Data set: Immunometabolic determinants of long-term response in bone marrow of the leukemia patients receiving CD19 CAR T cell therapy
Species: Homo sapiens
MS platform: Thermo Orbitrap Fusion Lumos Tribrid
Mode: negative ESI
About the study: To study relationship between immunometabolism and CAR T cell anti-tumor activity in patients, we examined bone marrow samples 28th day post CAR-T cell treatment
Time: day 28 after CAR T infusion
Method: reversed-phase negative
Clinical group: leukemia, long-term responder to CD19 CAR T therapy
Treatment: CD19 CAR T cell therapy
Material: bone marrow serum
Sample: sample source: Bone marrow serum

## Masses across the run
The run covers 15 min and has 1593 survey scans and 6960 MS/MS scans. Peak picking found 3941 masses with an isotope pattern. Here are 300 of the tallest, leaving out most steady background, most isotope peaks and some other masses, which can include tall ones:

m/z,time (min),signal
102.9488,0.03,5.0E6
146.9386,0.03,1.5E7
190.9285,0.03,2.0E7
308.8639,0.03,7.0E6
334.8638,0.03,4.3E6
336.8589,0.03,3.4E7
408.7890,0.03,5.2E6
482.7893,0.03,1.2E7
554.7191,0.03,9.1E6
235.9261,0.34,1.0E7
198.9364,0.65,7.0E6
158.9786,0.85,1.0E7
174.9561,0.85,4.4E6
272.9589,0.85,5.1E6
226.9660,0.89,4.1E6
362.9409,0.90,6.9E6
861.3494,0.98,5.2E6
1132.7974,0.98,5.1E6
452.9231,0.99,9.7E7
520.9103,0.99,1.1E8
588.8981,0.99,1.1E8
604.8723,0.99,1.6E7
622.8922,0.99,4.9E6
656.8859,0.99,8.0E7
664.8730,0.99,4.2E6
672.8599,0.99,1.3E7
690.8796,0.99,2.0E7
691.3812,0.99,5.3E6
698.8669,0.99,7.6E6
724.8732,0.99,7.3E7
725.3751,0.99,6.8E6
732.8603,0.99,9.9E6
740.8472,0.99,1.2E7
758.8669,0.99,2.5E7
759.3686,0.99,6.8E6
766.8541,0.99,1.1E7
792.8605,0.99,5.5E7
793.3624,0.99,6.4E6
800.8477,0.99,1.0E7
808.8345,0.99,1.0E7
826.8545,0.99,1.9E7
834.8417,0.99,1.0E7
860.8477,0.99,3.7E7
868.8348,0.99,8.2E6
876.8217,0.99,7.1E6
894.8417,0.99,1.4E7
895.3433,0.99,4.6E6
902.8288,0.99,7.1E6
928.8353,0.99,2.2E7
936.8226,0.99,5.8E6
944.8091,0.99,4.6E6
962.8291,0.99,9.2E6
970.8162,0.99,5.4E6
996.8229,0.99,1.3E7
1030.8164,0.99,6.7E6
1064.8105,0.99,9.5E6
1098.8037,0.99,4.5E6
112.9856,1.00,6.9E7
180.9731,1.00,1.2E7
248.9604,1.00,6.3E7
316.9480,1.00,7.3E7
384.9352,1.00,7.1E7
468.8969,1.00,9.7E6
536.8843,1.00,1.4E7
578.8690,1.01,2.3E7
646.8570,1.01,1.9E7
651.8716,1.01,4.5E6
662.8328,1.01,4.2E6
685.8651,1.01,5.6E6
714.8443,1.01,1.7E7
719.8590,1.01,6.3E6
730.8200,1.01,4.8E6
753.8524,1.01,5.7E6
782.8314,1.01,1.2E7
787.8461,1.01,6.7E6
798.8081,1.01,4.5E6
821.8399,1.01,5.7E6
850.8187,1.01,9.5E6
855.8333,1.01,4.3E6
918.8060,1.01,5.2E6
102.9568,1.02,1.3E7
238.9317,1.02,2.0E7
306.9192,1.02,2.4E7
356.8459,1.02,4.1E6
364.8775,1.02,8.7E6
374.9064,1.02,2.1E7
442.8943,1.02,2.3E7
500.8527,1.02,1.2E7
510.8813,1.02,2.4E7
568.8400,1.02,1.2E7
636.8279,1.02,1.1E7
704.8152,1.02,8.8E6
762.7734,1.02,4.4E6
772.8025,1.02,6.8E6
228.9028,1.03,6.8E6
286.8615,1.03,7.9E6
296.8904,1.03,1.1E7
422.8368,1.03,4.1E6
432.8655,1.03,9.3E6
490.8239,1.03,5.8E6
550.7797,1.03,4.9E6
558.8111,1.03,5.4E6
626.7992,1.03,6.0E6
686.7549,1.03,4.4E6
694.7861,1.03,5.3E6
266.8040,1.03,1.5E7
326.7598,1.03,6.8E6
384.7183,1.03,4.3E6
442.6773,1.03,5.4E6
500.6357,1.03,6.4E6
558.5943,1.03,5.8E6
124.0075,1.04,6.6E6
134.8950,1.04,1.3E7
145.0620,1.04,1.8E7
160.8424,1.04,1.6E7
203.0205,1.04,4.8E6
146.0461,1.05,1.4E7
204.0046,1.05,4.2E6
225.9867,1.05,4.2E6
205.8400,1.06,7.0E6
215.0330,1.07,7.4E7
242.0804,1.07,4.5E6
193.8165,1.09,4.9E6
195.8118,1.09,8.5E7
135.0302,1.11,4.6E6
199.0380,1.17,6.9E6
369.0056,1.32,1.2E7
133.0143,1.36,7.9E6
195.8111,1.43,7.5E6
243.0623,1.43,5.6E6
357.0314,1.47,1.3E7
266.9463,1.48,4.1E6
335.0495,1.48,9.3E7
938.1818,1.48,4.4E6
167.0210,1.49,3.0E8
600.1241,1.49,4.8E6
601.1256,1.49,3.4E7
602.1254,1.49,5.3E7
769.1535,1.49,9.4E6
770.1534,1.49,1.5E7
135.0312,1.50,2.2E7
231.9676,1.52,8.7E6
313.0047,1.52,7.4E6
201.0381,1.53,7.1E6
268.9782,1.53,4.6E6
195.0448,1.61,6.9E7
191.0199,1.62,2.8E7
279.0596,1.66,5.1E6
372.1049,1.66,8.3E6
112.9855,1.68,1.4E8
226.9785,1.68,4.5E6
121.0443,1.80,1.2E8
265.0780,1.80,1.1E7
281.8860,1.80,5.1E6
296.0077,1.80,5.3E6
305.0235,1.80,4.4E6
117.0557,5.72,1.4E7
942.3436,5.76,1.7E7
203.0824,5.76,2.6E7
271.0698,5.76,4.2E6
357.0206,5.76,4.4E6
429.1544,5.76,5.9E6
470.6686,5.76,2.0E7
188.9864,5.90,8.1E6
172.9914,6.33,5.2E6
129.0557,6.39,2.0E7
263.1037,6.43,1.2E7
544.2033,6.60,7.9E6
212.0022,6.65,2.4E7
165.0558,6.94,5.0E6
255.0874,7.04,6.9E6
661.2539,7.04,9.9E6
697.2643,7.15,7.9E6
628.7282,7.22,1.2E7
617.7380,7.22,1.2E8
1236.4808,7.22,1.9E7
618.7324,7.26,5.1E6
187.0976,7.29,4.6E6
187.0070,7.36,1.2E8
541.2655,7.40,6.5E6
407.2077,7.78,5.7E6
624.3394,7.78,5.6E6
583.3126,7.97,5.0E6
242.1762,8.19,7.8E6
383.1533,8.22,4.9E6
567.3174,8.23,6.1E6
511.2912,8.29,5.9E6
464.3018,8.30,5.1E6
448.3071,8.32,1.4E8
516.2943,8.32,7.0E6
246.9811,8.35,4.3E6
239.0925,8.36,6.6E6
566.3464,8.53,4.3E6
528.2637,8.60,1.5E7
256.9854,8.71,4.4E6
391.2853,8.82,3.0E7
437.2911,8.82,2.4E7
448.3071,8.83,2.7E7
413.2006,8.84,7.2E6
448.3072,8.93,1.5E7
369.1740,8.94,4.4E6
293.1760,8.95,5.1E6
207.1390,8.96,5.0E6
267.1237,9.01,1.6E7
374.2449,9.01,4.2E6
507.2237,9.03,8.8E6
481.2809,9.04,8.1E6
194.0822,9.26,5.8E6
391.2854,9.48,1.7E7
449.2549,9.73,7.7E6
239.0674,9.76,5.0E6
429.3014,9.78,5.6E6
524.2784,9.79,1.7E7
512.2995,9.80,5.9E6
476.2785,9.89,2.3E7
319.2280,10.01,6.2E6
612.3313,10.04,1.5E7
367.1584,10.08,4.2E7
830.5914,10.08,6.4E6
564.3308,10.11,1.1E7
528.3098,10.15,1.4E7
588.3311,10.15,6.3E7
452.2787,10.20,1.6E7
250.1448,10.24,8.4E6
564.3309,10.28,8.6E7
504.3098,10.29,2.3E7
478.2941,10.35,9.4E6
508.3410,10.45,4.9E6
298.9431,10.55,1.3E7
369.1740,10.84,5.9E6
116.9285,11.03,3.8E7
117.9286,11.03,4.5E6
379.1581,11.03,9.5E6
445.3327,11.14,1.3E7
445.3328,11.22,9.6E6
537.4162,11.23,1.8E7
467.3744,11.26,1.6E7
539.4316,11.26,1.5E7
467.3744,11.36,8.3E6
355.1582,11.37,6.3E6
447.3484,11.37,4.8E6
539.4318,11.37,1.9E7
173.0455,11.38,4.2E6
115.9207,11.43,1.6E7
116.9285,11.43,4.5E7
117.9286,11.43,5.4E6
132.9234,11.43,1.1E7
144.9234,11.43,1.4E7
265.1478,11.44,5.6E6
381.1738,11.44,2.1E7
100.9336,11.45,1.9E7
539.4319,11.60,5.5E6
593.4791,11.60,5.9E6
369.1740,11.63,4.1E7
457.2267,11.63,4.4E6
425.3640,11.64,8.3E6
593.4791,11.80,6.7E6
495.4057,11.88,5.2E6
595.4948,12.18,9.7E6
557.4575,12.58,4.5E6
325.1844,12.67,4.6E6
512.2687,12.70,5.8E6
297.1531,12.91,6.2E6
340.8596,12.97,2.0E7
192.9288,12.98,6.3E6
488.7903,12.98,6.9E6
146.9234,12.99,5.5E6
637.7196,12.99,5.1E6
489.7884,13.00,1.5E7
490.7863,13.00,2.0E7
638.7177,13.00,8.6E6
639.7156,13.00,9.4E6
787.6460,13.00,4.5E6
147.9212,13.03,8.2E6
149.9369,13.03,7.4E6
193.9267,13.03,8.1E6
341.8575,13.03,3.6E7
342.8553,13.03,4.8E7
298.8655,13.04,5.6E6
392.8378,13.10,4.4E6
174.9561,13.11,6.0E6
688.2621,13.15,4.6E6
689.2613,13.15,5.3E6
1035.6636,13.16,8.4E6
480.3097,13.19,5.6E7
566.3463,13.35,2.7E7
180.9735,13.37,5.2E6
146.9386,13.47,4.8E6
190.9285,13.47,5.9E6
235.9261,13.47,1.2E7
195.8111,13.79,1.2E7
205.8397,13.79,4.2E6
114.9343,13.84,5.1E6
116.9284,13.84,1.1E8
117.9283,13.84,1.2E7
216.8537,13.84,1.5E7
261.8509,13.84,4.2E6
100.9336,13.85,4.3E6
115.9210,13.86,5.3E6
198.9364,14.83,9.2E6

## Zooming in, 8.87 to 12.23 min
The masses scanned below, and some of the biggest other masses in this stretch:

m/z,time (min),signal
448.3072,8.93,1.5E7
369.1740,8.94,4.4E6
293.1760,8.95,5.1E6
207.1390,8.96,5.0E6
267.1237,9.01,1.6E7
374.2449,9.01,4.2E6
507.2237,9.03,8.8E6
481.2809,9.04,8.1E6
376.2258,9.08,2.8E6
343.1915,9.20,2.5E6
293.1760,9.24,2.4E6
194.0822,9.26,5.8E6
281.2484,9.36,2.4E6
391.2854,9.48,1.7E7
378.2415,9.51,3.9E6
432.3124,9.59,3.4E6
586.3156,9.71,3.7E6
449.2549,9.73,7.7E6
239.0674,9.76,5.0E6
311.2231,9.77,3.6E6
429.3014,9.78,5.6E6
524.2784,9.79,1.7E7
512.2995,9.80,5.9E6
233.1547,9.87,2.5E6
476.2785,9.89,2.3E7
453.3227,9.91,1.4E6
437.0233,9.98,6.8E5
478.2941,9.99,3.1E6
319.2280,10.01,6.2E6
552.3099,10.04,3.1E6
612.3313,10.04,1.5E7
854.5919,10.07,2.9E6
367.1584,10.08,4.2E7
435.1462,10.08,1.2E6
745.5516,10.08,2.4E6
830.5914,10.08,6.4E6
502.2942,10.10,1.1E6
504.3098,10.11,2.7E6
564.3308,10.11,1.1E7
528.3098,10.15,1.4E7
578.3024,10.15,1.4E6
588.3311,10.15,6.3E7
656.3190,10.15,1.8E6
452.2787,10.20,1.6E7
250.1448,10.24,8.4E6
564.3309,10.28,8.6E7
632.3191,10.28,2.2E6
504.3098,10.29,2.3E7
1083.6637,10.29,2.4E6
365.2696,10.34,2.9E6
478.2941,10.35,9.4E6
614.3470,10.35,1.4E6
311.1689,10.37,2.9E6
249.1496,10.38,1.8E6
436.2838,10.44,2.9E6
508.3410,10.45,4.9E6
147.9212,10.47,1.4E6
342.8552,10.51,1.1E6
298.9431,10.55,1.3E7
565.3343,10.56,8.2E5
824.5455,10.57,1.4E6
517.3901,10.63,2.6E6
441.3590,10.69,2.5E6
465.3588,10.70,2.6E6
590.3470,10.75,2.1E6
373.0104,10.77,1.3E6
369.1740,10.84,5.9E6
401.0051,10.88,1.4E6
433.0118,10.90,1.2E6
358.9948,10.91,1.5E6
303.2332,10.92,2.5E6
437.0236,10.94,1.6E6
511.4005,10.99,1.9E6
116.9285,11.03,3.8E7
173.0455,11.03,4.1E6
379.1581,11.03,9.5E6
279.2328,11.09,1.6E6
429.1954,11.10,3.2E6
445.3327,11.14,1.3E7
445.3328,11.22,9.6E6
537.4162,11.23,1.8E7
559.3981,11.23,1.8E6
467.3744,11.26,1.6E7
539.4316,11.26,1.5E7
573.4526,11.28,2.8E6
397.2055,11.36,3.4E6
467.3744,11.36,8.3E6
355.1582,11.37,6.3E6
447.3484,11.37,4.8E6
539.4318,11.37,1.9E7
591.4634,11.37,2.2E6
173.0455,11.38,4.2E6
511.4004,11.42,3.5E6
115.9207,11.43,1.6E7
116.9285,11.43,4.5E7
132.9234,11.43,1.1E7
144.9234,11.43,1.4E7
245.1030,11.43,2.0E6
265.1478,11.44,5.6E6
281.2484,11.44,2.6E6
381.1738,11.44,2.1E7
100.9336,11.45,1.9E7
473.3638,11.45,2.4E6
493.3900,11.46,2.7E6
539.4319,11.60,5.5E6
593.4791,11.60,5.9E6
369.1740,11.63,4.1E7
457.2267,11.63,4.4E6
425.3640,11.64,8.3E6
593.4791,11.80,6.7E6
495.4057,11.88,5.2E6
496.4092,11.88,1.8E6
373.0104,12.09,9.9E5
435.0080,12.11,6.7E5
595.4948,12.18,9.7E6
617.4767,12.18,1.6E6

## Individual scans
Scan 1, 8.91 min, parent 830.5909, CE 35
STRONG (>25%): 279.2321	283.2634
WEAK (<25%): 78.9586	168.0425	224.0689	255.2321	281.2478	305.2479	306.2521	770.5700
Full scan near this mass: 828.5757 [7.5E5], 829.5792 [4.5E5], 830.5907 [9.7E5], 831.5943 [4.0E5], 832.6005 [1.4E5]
Lipid: PC 36:2 (C44H84NO8P, [M+HCOO]-).
Fragment ions:
- m/z 283.2634 C18H35O2-
- m/z 281.2478 C18H33O2-
- m/z 279.2321 C18H31O2-
- m/z 168.0425 C4H11NO4P-
- m/z 78.9586 O3P-

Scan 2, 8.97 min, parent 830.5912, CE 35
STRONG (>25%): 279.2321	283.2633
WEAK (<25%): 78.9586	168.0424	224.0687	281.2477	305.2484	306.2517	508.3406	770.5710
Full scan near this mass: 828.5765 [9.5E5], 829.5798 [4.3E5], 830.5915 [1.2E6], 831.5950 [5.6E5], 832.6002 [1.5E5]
[M+HCOO]- of PC 36:2, C44H84NO8P (rule-based lipid annotation).
Fragment ions:
- m/z 283.2633 C18H35O2-
- m/z 281.2477 C18H33O2-
- m/z 279.2321 C18H31O2-
- m/z 168.0424 C4H11NO4P-
- m/z 78.9586 O3P-

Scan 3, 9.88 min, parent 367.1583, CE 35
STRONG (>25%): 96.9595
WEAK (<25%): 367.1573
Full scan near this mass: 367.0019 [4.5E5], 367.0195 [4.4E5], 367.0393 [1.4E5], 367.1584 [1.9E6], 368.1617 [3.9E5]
[M-H]- of C19H28O5S; probably dehydroepiandrosterone sulfate, CC12CCC3C(CC=C4CC(OS(=O)(=O)O)CCC43C)C1CCC2=O or a near isomer. Estimated probability 0.78.
Chance of each structure for C19H28O5S [M-H]-:
- dehydroepiandrosterone sulfate, CC12CCC3C(CC=C4CC(OS(=O)(=O)O)CCC43C)C1CCC2=O (0.30)
- CC1CC2C(CC=C3CC(OS(=O)(=O)O)CCC32C)C2CCC(=O)C12 (0.06)
- none of these (0.64)
Fragment ions:
- m/z 367.1573 precursor
- m/z 96.9595 HO4S-

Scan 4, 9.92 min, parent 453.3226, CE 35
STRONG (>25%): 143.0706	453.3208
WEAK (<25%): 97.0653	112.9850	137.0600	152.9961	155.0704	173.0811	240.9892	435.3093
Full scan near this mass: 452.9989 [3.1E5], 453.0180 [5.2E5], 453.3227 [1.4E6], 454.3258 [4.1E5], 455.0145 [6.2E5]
C26H45O6-; most likely C26H46O6 as [M-H]-. No structure assigned.

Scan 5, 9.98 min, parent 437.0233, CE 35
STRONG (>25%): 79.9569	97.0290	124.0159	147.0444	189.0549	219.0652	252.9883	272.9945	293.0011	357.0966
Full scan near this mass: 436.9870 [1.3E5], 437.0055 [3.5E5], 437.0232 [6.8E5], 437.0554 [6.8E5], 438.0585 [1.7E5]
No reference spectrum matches. No formula scored well. The spectrum may be mixed.

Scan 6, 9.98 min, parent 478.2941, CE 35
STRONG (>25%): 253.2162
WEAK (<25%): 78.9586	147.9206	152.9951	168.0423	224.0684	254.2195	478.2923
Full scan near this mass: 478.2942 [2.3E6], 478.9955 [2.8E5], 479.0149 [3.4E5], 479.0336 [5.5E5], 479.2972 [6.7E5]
C23H45NO7P-; most likely C23H46NO7P as [M-H]-. No structure assigned. Estimated probability 0.99. Class: Glycerophospholipids.
Chance of each structure for C23H46NO7P [M-H]-:
- CCCCCCC=CCCCCCCCC(=O)OCC(O)COP(=O)(O)OCCN(C)C (in silico) (0.15)
- none of these (0.85)
Fragment ions:
- m/z 478.2923 precursor
- m/z 253.2162 C16H29O2-
- m/z 224.0684 C7H15NO5P-
- m/z 78.9586 O3P-

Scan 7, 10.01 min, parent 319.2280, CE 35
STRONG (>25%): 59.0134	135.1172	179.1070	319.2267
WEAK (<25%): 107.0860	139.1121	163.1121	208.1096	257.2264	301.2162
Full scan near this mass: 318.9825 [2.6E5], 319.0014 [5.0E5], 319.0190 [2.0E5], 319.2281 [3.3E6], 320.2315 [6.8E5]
Level 3: C20H32O3 | [M-H]- | FA 20:4;O or isomer. Belongs to fatty acid.
Fragment ions:
- m/z 319.2267 precursor
- m/z 301.2162 C20H29O2- (loss of H2O)
- m/z 257.2264 C19H29- (loss of CH2O3)
- m/z 208.1096 C12H16O3-•
- m/z 179.1070 C11H15O2-
- m/z 163.1121 C11H15O-
- m/z 139.1121 C9H15O-
- m/z 135.1172 C10H15-
- m/z 107.0860 C8H11-
- m/z 59.0134 C2H3O2-

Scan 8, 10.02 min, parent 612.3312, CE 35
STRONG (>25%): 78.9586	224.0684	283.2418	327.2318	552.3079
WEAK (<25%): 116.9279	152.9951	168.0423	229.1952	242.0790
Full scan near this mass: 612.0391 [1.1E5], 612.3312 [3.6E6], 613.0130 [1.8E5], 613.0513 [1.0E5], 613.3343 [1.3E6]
LPC 22:6, C30H50NO7P, [M+HCOO]-; lysophosphatidylcholine by its class-specific fragments.
Fragment ions:
- m/z 552.3079 C29H47NO7P- (loss of C2H4O2)
- m/z 327.2318 C22H31O2-
- m/z 283.2418 C21H31-
- m/z 242.0790 C7H17NO6P-
- m/z 229.1952 C17H25-
- m/z 224.0684 C7H15NO5P-
- m/z 168.0423 C4H11NO4P-
- m/z 152.9951 C3H6O5P-
- m/z 78.9586 O3P-

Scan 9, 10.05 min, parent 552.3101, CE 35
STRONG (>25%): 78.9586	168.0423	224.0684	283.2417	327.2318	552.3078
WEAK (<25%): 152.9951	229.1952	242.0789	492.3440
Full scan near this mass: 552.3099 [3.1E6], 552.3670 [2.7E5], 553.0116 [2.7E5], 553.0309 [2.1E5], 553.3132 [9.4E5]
Appears at about the same time as scan 8, which has this ion among its fragments, so it may be a piece broken off in the ion source. From this scan alone: The ion is C29H47NO7P-. Estimated probability 0.97. Class: Glycerophospholipids.
Fragment ions:
- m/z 552.3078 precursor
- m/z 327.2318 C22H31O2-
- m/z 283.2417 C21H31-
- m/z 242.0789 C7H17NO6P-
- m/z 229.1952 C17H25-
- m/z 224.0684 C7H15NO5P-
- m/z 168.0423 C4H11NO4P-
- m/z 152.9951 C3H6O5P-
- m/z 78.9586 O3P-

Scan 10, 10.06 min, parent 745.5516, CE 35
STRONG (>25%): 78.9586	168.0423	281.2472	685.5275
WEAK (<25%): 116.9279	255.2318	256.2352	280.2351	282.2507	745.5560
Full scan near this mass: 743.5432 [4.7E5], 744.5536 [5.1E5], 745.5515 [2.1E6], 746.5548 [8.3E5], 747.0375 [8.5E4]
SM 34:2;O2, C39H77N2O6P, [M+HCOO]-; sphingomyelin by its class-specific fragments.
Fragment ions:
- m/z 281.2472 C18H33O2-
- m/z 255.2318 C16H31O2-
- m/z 168.0423 C4H11NO4P-
- m/z 78.9586 O3P-

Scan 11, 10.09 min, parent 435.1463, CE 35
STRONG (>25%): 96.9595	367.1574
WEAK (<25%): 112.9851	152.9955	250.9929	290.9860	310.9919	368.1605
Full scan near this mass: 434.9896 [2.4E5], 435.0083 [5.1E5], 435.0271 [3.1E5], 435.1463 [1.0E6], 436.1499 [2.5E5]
This mass peaks at the same time as that of scan 3, and the two masses fit one molecule, C19H28O5S, as [M-H]- there and [M-H+HCOONa]- here. [M-H+HCOONa]- of C19H28O5S; probably dehydroepiandrosterone sulfate, CC12CCC3C(CC=C4CC(OS(=O)(=O)O)CCC43C)C1CCC2=O or a near isomer. This ion alone may not settle the call. Estimated probability 0.72. The spectrum may be mixed.
Fragment ions:
- m/z 367.1574 C19H27O5S- (loss of CHNaO2)
- m/z 96.9595 HO4S-

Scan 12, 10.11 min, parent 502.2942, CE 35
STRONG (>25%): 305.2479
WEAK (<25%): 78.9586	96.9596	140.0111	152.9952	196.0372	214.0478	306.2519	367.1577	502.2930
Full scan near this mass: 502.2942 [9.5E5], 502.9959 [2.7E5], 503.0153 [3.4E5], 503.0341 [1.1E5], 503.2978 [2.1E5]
Lipid: LPE 20:3 (C25H46NO7P, [M-H]-).
Fragment ions:
- m/z 502.2930 precursor
- m/z 305.2479 C20H33O2-
- m/z 214.0478 C5H13NO6P-
- m/z 196.0372 C5H11NO5P-
- m/z 140.0111 C2H7NO4P-
- m/z 78.9586 O3P-

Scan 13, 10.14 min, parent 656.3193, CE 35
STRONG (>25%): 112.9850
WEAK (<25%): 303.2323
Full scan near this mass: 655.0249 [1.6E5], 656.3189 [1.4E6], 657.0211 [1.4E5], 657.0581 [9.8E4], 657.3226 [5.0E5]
The ion is C30H52NNaO11P-. This ion alone may not settle the call. Estimated probability 0.96.
Fragment ions:
- m/z 112.9850 C2H2NaO4-

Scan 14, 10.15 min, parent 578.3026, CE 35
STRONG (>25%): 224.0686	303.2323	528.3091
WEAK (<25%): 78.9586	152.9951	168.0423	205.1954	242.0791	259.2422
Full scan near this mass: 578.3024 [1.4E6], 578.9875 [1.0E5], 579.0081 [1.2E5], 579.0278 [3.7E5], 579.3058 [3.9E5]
A weak lead: LPC 20:4, C28H50NO7P, [M+Cl]-. Estimated probability 0.54.
Fragment ions:
- m/z 259.2422 C19H31-

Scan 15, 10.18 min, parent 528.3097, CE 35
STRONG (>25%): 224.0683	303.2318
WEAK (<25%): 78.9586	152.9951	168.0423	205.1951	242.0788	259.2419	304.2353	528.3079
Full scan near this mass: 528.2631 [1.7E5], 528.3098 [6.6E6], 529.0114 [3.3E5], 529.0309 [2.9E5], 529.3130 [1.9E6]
The ion is C27H47NO7P-. Estimated probability 1.00. Class: Glycerophospholipids.
Fragment ions:
- m/z 528.3079 precursor
- m/z 303.2318 C20H31O2-
- m/z 259.2419 C19H31-
- m/z 242.0788 C7H17NO6P-
- m/z 224.0683 C7H15NO5P-
- m/z 168.0423 C4H11NO4P-
- m/z 152.9951 C3H6O5P-
- m/z 78.9586 O3P-

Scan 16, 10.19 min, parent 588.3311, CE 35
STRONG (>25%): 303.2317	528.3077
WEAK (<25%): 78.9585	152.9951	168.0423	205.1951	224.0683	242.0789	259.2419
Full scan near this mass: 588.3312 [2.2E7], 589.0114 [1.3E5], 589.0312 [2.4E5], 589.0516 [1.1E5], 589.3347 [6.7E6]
Appears at about the same time as scan 14, and the two masses fit one molecule, C28H50NO7P, as [M+Cl]- there and [M+HCOO]- here. Lipid: LPC 20:4 (C28H50NO7P, [M+HCOO]-).
Fragment ions:
- m/z 528.3077 C27H47NO7P- (loss of C2H4O2)
- m/z 303.2317 C20H31O2-
- m/z 259.2419 C19H31-
- m/z 242.0789 C7H17NO6P-
- m/z 224.0683 C7H15NO5P-
- m/z 168.0423 C4H11NO4P-
- m/z 152.9951 C3H6O5P-
- m/z 78.9585 O3P-

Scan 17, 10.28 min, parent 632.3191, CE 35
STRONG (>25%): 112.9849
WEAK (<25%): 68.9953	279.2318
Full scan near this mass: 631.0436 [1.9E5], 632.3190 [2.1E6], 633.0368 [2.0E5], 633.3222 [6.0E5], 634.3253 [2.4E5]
The ion is C28H52NNaO11P-. This ion alone may not settle the call. Estimated probability 0.96.
Fragment ions:
- m/z 112.9849 C2H2NaO4-

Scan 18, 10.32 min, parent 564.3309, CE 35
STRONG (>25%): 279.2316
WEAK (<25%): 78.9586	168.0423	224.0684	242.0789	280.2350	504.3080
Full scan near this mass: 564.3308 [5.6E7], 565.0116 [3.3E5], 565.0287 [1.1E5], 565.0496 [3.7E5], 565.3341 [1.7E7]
[M+HCOO]- of LPC 18:2, C26H50NO7P (rule-based lipid annotation).
Fragment ions:
- m/z 504.3080 C25H47NO7P- (loss of C2H4O2)
- m/z 279.2316 C18H31O2-
- m/z 224.0684 C7H15NO5P-
- m/z 78.9586 O3P-

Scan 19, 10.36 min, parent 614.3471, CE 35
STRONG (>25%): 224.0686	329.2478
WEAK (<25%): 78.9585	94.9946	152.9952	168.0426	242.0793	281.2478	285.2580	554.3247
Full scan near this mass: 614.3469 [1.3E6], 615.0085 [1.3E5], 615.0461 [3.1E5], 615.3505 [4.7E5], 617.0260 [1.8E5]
Level 3: LPC 22:5 | C30H52NO7P | [M+HCOO]-.
Fragment ions:
- m/z 329.2478 C22H33O2-
- m/z 285.2580 C21H33-
- m/z 281.2478 C18H33O2-
- m/z 242.0793 C7H17NO6P-
- m/z 224.0686 C7H15NO5P-
- m/z 168.0426 C4H11NO4P-
- m/z 152.9952 C3H6O5P-
- m/z 78.9585 O3P-

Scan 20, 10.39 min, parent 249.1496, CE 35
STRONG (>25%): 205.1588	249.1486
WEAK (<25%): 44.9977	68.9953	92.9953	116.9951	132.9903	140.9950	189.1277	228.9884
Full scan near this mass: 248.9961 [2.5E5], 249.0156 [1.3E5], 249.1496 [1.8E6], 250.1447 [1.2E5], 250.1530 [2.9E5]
C15H21O3-; most likely C15H22O3 as [M-H]-. No structure assigned. Estimated probability 0.99.
Fragment ions:
- m/z 249.1486 precursor
- m/z 205.1588 C14H21O- (loss of CO2)
- m/z 189.1277 C13H17O- (loss of C2H4O2)
- m/z 44.9977 CHO2-

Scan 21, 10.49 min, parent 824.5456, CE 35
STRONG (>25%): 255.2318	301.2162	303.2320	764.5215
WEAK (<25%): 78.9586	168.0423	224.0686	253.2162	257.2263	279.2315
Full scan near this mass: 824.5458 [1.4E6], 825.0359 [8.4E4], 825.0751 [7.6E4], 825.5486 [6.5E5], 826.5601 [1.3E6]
The fragments point to phosphatidylcholine: PC 16:0_20:5, C44H78NO8P, [M+HCOO]-. Chain lengths come from the fragments; sn-positions and double-bond positions are open.
Fragment ions:
- m/z 764.5215 C43H75NO8P- (loss of C2H4O2)
- m/z 303.2320 C20H31O2-
- m/z 301.2162 C20H29O2-
- m/z 279.2315 C18H31O2-
- m/z 257.2263 C19H29-
- m/z 255.2318 C16H31O2-
- m/z 253.2162 C16H29O2-
- m/z 224.0686 C7H15NO5P-
- m/z 168.0423 C4H11NO4P-
- m/z 78.9586 O3P-

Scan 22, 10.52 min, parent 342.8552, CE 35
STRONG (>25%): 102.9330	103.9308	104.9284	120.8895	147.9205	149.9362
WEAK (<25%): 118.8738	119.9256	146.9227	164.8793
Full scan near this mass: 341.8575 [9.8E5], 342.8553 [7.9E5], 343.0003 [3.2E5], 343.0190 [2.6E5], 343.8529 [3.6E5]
Reads as inorganic or metal-containing ion. Estimated probability 0.80. The spectrum may be mixed.

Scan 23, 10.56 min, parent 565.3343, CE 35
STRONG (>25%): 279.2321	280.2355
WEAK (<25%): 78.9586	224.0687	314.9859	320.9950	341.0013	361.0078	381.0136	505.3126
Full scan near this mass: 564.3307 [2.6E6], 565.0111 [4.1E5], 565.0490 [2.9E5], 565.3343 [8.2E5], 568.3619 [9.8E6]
The ion is C27H51NO9P-. The selected precursor is its M+1 isotope peak. The spectrum may be mixed.

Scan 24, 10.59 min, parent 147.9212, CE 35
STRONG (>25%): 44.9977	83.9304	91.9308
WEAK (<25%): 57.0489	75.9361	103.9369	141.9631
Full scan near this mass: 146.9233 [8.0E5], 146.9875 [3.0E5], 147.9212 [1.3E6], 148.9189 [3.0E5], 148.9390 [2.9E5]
Reads as inorganic or metal-containing ion. Estimated probability 0.80.

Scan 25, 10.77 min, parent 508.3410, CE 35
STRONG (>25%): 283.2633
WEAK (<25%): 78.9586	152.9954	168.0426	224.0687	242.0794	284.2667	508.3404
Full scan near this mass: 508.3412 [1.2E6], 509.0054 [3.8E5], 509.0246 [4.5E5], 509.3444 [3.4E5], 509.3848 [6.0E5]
Tentatively CCCCCCCCCCCCCCCCCC(=O)OCC(O)COP(=O)(O)OCCN(C)C or a related isomer (C25H52NO7P, [M-H]-). Estimated probability 0.53. Class: Glycerophospholipids. The spectrum may be mixed.
Chance of each structure for C25H52NO7P [M-H]-:
- CCCCCCCCCCCCCCCCCC(=O)OCC(O)COP(=O)(O)OCCN(C)C (0.40)
- none of these (0.60)
Fragment ions:
- m/z 508.3404 precursor
- m/z 283.2633 C18H35O2-
- m/z 224.0687 C7H15NO5P-
- m/z 78.9586 O3P-

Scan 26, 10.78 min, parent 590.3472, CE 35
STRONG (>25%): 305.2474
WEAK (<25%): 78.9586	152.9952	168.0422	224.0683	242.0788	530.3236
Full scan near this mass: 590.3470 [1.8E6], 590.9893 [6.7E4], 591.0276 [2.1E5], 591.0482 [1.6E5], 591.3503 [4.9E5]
Level 3: LPC 20:3 | C28H52NO7P | [M+HCOO]-.
Fragment ions:
- m/z 530.3236 C27H49NO7P- (loss of C2H4O2)
- m/z 305.2474 C20H33O2-
- m/z 224.0683 C7H15NO5P-
- m/z 78.9586 O3P-

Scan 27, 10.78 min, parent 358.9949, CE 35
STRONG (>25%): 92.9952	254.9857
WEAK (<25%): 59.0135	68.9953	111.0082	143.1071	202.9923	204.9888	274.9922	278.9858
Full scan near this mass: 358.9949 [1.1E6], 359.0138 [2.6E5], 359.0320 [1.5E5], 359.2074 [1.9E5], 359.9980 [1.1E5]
Reads as metal adduct ion. A better scan would help confirm this. Estimated probability 0.76.

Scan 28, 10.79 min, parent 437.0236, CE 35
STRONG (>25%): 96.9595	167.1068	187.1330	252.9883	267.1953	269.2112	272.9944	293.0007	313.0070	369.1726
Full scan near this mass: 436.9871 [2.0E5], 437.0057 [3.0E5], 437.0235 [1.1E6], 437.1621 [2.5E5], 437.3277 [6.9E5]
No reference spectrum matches. No formula scored well. The spectrum may be mixed.

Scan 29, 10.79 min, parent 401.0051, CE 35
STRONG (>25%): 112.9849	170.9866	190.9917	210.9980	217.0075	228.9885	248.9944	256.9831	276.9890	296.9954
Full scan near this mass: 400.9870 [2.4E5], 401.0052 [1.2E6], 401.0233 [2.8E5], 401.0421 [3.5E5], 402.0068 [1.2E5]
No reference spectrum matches. No formula scored well.

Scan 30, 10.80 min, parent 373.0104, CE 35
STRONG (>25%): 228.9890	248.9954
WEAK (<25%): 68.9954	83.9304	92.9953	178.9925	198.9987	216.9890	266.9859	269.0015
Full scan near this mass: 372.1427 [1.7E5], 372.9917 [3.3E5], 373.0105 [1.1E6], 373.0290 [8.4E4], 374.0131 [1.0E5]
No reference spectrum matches. No formula scored well.

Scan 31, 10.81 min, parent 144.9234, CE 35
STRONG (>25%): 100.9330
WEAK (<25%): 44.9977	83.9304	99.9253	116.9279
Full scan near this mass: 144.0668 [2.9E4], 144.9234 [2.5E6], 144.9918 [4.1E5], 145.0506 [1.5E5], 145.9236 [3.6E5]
Reads as inorganic or metal-containing ion. Estimated probability 0.80.

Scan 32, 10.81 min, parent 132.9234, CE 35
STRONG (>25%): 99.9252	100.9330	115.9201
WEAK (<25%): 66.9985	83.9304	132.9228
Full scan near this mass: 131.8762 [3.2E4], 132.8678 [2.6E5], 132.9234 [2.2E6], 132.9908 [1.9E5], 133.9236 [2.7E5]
Reads as inorganic or metal-containing ion. Estimated probability 0.80.

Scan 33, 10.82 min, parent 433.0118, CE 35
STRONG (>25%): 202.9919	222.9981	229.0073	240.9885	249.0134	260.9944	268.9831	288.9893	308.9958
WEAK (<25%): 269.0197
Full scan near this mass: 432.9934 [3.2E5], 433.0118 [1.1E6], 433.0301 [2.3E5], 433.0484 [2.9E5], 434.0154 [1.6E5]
Reads as metal adduct ion. Estimated probability 0.56.

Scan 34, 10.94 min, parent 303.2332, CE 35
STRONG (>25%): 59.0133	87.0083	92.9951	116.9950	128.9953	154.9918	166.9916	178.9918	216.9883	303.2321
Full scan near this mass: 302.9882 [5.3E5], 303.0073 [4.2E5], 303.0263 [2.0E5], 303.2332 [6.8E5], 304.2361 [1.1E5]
The ion is C20H31O2-. May be an in-source fragment. Much of the strong signal is not assigned to this ion. The spectrum may be mixed.

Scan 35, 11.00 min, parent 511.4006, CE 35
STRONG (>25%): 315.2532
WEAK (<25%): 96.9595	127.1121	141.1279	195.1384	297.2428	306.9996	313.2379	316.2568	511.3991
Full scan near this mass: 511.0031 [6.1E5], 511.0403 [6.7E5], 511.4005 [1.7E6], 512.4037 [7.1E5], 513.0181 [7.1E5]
Ion formula probably C30H55O6-. Estimated probability 0.69. The spectrum may be mixed.
Fragment ions:
- m/z 511.3991 precursor
- m/z 315.2532 C18H35O4-
- m/z 297.2428 C18H33O3-
- m/z 195.1384 C12H19O2-

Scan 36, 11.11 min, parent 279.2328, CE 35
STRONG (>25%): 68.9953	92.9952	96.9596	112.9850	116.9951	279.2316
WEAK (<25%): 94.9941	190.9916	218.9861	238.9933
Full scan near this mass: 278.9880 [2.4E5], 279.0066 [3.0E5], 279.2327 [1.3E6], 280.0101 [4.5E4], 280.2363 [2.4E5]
Ion formula probably C18H31O2-. Much of the strong signal is not assigned to this ion.

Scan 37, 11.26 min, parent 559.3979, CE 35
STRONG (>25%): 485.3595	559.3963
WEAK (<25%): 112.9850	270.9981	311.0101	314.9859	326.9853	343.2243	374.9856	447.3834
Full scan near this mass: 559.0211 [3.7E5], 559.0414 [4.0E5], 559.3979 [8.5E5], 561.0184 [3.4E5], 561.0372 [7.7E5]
Ion formula probably C32H56NaO6-. This ion alone may not settle the call. The spectrum may be mixed.

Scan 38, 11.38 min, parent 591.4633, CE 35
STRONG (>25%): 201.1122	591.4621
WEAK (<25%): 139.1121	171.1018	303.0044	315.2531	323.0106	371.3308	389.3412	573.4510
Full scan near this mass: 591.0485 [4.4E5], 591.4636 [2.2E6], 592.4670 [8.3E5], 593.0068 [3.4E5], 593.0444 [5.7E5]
A weak lead: FA 36:4;O4, C36H64O6, [M-H]-. Estimated probability 0.55.
Fragment ions:
- m/z 591.4621 precursor
- m/z 573.4510 C36H61O5- (loss of H2O)
- m/z 389.3412 C26H45O2-
- m/z 371.3308 C26H43O-
- m/z 315.2531 C18H35O4-
- m/z 201.1122 C10H17O4-
- m/z 171.1018 C9H15O3-
- m/z 139.1121 C9H15O-

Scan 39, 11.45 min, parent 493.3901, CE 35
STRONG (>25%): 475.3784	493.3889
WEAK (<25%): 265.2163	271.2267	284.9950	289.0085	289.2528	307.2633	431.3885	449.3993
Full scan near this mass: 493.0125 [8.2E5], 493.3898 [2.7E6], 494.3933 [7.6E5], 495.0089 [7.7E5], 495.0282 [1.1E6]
C30H53O5-; most likely C30H54O5 as [M-H]-. No structure assigned.

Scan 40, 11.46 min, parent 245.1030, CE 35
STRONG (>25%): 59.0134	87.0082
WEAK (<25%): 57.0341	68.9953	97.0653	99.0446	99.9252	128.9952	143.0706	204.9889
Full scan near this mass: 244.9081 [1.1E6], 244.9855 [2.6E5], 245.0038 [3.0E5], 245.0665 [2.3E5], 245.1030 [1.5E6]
C11H17O6-; most likely C11H18O6 as [M-H]-. No structure assigned. Estimated probability 0.81. The spectrum may be mixed.
Fragment ions:
- m/z 143.0706 C7H11O3-
- m/z 99.0446 C5H7O2-
- m/z 97.0653 C6H9O-
- m/z 87.0082 C3H3O3-
- m/z 59.0134 C2H3O2-
- m/z 57.0341 C3H5O-

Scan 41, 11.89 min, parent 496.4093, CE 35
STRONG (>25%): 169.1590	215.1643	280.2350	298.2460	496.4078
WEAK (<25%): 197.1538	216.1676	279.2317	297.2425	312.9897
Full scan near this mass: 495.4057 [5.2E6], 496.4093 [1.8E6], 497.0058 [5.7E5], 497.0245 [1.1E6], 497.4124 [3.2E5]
The ion is C30H55O5-. The selected precursor is its M+1 isotope peak. The spectrum may be mixed.

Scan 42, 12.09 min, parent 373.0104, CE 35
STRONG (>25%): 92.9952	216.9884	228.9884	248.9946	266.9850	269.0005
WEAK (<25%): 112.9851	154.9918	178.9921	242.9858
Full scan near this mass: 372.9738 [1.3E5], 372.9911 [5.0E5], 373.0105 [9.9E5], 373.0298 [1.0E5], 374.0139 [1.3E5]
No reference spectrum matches. No formula scored well.

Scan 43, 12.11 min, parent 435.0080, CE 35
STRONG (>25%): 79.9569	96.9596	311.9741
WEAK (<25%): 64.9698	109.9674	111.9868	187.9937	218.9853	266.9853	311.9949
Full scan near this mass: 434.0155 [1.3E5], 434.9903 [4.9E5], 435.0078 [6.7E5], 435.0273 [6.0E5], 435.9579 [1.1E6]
Reads as inorganic or metal-containing ion. Estimated probability 0.65. The spectrum may be mixed.

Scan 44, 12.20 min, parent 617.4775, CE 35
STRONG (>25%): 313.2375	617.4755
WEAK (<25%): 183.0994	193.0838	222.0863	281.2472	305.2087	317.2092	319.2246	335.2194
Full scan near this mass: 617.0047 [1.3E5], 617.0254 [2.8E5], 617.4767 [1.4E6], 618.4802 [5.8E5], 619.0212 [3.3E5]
C36H66NaO6-; most likely C36H68O6 as [M+Na-2H]-. No structure assigned. Estimated probability 0.89. Class: Fatty Acyls. This ion alone may not settle the call.
Fragment ions:
- m/z 617.4755 precursor
- m/z 335.2194 C18H32NaO4-
- m/z 319.2246 C18H32NaO3-
- m/z 313.2375 C18H33O4-
- m/z 305.2087 C17H30NaO3-
- m/z 281.2472 C18H33O2-
- m/z 193.0838 C9H14NaO3-
- m/z 183.0994 C8H16NaO3-

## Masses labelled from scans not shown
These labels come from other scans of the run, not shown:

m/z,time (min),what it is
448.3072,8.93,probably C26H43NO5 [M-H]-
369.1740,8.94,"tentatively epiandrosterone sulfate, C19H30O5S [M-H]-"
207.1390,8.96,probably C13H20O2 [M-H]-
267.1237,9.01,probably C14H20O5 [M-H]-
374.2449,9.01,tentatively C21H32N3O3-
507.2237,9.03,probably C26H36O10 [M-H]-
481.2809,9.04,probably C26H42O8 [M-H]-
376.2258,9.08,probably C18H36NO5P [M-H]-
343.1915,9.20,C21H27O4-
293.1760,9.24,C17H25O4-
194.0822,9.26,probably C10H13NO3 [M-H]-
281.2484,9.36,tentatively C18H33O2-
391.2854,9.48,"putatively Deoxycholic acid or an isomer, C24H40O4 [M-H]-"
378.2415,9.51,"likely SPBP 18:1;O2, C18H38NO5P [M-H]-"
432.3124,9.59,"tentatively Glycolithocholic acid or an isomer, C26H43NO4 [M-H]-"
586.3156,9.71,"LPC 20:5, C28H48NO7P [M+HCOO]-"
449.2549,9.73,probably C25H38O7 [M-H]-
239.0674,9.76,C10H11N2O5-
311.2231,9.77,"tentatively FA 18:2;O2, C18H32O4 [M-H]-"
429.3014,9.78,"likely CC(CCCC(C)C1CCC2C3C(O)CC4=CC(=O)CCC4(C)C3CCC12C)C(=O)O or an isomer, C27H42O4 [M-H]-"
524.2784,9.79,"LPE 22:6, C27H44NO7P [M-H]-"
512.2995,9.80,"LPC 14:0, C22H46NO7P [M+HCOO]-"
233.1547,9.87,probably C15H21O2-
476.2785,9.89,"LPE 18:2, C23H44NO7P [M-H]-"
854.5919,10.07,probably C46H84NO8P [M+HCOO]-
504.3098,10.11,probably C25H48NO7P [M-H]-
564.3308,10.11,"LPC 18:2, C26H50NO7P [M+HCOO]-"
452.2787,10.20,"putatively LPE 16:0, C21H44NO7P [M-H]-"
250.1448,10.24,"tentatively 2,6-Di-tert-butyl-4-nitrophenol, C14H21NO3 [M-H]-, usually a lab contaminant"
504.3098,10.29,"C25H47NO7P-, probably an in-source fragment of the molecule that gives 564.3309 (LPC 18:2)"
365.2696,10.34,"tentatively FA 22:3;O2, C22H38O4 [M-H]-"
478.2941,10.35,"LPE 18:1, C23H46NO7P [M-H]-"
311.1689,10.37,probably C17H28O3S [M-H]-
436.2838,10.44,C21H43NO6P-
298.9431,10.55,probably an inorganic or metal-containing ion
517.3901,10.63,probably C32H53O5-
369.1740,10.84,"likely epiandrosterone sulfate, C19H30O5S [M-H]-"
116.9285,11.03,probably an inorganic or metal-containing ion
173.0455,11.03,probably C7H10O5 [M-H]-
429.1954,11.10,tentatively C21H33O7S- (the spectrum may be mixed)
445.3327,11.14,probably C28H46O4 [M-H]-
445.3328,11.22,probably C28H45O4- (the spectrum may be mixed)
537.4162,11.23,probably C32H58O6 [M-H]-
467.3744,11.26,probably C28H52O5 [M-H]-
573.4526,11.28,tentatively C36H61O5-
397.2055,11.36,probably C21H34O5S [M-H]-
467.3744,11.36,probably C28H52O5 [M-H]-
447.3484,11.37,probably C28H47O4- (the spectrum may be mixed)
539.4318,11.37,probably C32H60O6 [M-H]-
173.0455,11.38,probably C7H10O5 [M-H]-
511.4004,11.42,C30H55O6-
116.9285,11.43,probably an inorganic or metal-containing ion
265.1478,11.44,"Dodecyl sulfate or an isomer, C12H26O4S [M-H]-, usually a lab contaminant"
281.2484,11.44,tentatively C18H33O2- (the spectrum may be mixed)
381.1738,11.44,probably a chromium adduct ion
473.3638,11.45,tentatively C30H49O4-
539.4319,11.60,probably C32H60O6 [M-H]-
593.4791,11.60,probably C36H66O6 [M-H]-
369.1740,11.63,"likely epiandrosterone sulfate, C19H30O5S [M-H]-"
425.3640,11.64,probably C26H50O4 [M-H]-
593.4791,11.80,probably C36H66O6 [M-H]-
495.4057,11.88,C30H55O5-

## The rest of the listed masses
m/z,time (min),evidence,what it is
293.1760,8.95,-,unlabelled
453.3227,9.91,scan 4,probably C26H46O6 [M-H]-
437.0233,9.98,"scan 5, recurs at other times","unlabelled (perhaps background, or a peak's tail)"
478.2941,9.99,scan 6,probably C23H46NO7P [M-H]-
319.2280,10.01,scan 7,"tentatively FA 20:4;O or an isomer, C20H32O3 [M-H]-"
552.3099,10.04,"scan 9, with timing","C29H47NO7P-, probably an in-source fragment of the molecule that gives 612.3313 (LPC 22:6)"
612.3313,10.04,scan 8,"LPC 22:6, C30H50NO7P [M+HCOO]-"
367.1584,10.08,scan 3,"likely dehydroepiandrosterone sulfate or an isomer, C19H28O5S [M-H]-"
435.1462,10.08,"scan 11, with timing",probably [M-H+HCOONa]- of the molecule that gives 367.1584 (likely dehydroepiandrosterone sulfate or an isomer)
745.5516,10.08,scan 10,"SM 34:2;O2, C39H77N2O6P [M+HCOO]-"
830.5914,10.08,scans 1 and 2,"PC 36:2, C44H84NO8P [M+HCOO]-"
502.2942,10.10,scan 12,"LPE 20:3, C25H46NO7P [M-H]-"
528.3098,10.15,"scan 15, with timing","C27H47NO7P-, probably an in-source fragment of the molecule that gives 588.3311 (LPC 20:4)"
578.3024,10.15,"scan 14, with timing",probably [M+Cl]- of the molecule that gives 588.3311 (LPC 20:4)
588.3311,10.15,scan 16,"LPC 20:4, C28H50NO7P [M+HCOO]-"
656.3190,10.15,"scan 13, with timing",probably [M+HCOO+HCOONa]- of the molecule that gives 588.3311 (LPC 20:4)
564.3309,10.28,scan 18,"LPC 18:2, C26H50NO7P [M+HCOO]-"
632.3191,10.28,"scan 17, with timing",probably [M+HCOO+HCOONa]- of the molecule that gives 564.3309 (LPC 18:2)
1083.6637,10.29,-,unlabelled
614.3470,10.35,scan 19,"LPC 22:5, C30H52NO7P [M+HCOO]-"
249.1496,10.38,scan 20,probably C15H22O3 [M-H]-
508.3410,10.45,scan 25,"tentatively CCCCCCCCCCCCCCCCCC(=O)OCC(O)COP(=O)(O)OCCN(C)C or an isomer, C25H52NO7P [M-H]- (the spectrum may be mixed)"
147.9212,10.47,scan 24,probably an inorganic or metal-containing ion
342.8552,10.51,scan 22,probably an inorganic or metal-containing ion
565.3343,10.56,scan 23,perhaps an isotope peak of C27H51NO9P-
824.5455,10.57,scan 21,"PC 16:0_20:5, C44H78NO8P [M+HCOO]-"
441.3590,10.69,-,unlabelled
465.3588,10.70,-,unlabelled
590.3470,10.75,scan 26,"LPC 20:3, C28H52NO7P [M+HCOO]-"
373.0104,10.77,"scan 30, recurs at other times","unlabelled (perhaps background, or a peak's tail)"
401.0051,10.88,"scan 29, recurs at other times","unlabelled (perhaps background, or a peak's tail)"
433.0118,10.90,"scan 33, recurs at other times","probably a metal adduct ion (perhaps background, or a peak's tail)"
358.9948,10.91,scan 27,probably a metal adduct ion
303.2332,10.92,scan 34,probably C20H31O2- (the spectrum may be mixed)
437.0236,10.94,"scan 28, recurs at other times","unlabelled (perhaps background, or a peak's tail)"
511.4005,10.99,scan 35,tentatively C30H55O6- (the spectrum may be mixed)
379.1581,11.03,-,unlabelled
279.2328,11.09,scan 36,tentatively C18H31O2- (the spectrum may be mixed)
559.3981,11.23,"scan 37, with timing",probably [M+Na-2H]- of the molecule that gives 537.4162 (C32H58O6)
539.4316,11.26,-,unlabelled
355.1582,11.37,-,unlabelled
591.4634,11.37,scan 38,"tentatively FA 36:4;O4, C36H64O6 [M-H]-"
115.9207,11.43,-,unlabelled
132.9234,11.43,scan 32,probably an inorganic or metal-containing ion
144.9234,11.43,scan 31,probably an inorganic or metal-containing ion
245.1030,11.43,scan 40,probably C11H18O6 [M-H]- (the spectrum may be mixed)
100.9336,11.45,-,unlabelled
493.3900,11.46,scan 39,probably C30H54O5 [M-H]-
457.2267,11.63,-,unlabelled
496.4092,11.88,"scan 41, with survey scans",probably an isotope peak of 495.4057
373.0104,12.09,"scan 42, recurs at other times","unlabelled (perhaps background, or a peak's tail)"
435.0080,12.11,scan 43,probably an inorganic or metal-containing ion
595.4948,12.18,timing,probably [M-H]- of the molecule that gives 617.4767 (C36H68O6)
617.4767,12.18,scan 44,probably C36H68O6 [M+Na-2H]-

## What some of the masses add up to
- At 10.04 min, 2 masses probably come from one molecule, LPC 22:6 (C30H50NO7P): 612.3313 [M+HCOO]- and 552.3099 fragment.
- At 10.08 min, 2 masses probably come from one molecule, likely dehydroepiandrosterone sulfate or an isomer (C19H28O5S): 367.1584 [M-H]- and 435.1462 [M-H+HCOONa]-.
- At 10.15 min, 4 masses probably come from one molecule, LPC 20:4 (C28H50NO7P): 588.3311 [M+HCOO]-, 578.3024 [M+Cl]-, 656.3190 [M+HCOO+HCOONa]- and 528.3098 fragment.
- At 10.28 min, 3 masses probably come from one molecule, LPC 18:2 (C26H50NO7P): 564.3309 [M+HCOO]-, 632.3191 [M+HCOO+HCOONa]- and 504.3098 fragment.
- At 11.23 min, 2 masses probably come from one molecule, C32H58O6: 537.4162 [M-H]- and 559.3981 [M+Na-2H]-.
- At 12.18 min, 2 masses probably come from one molecule, C36H68O6: 617.4767 [M+Na-2H]- and 595.4948 [M-H]-.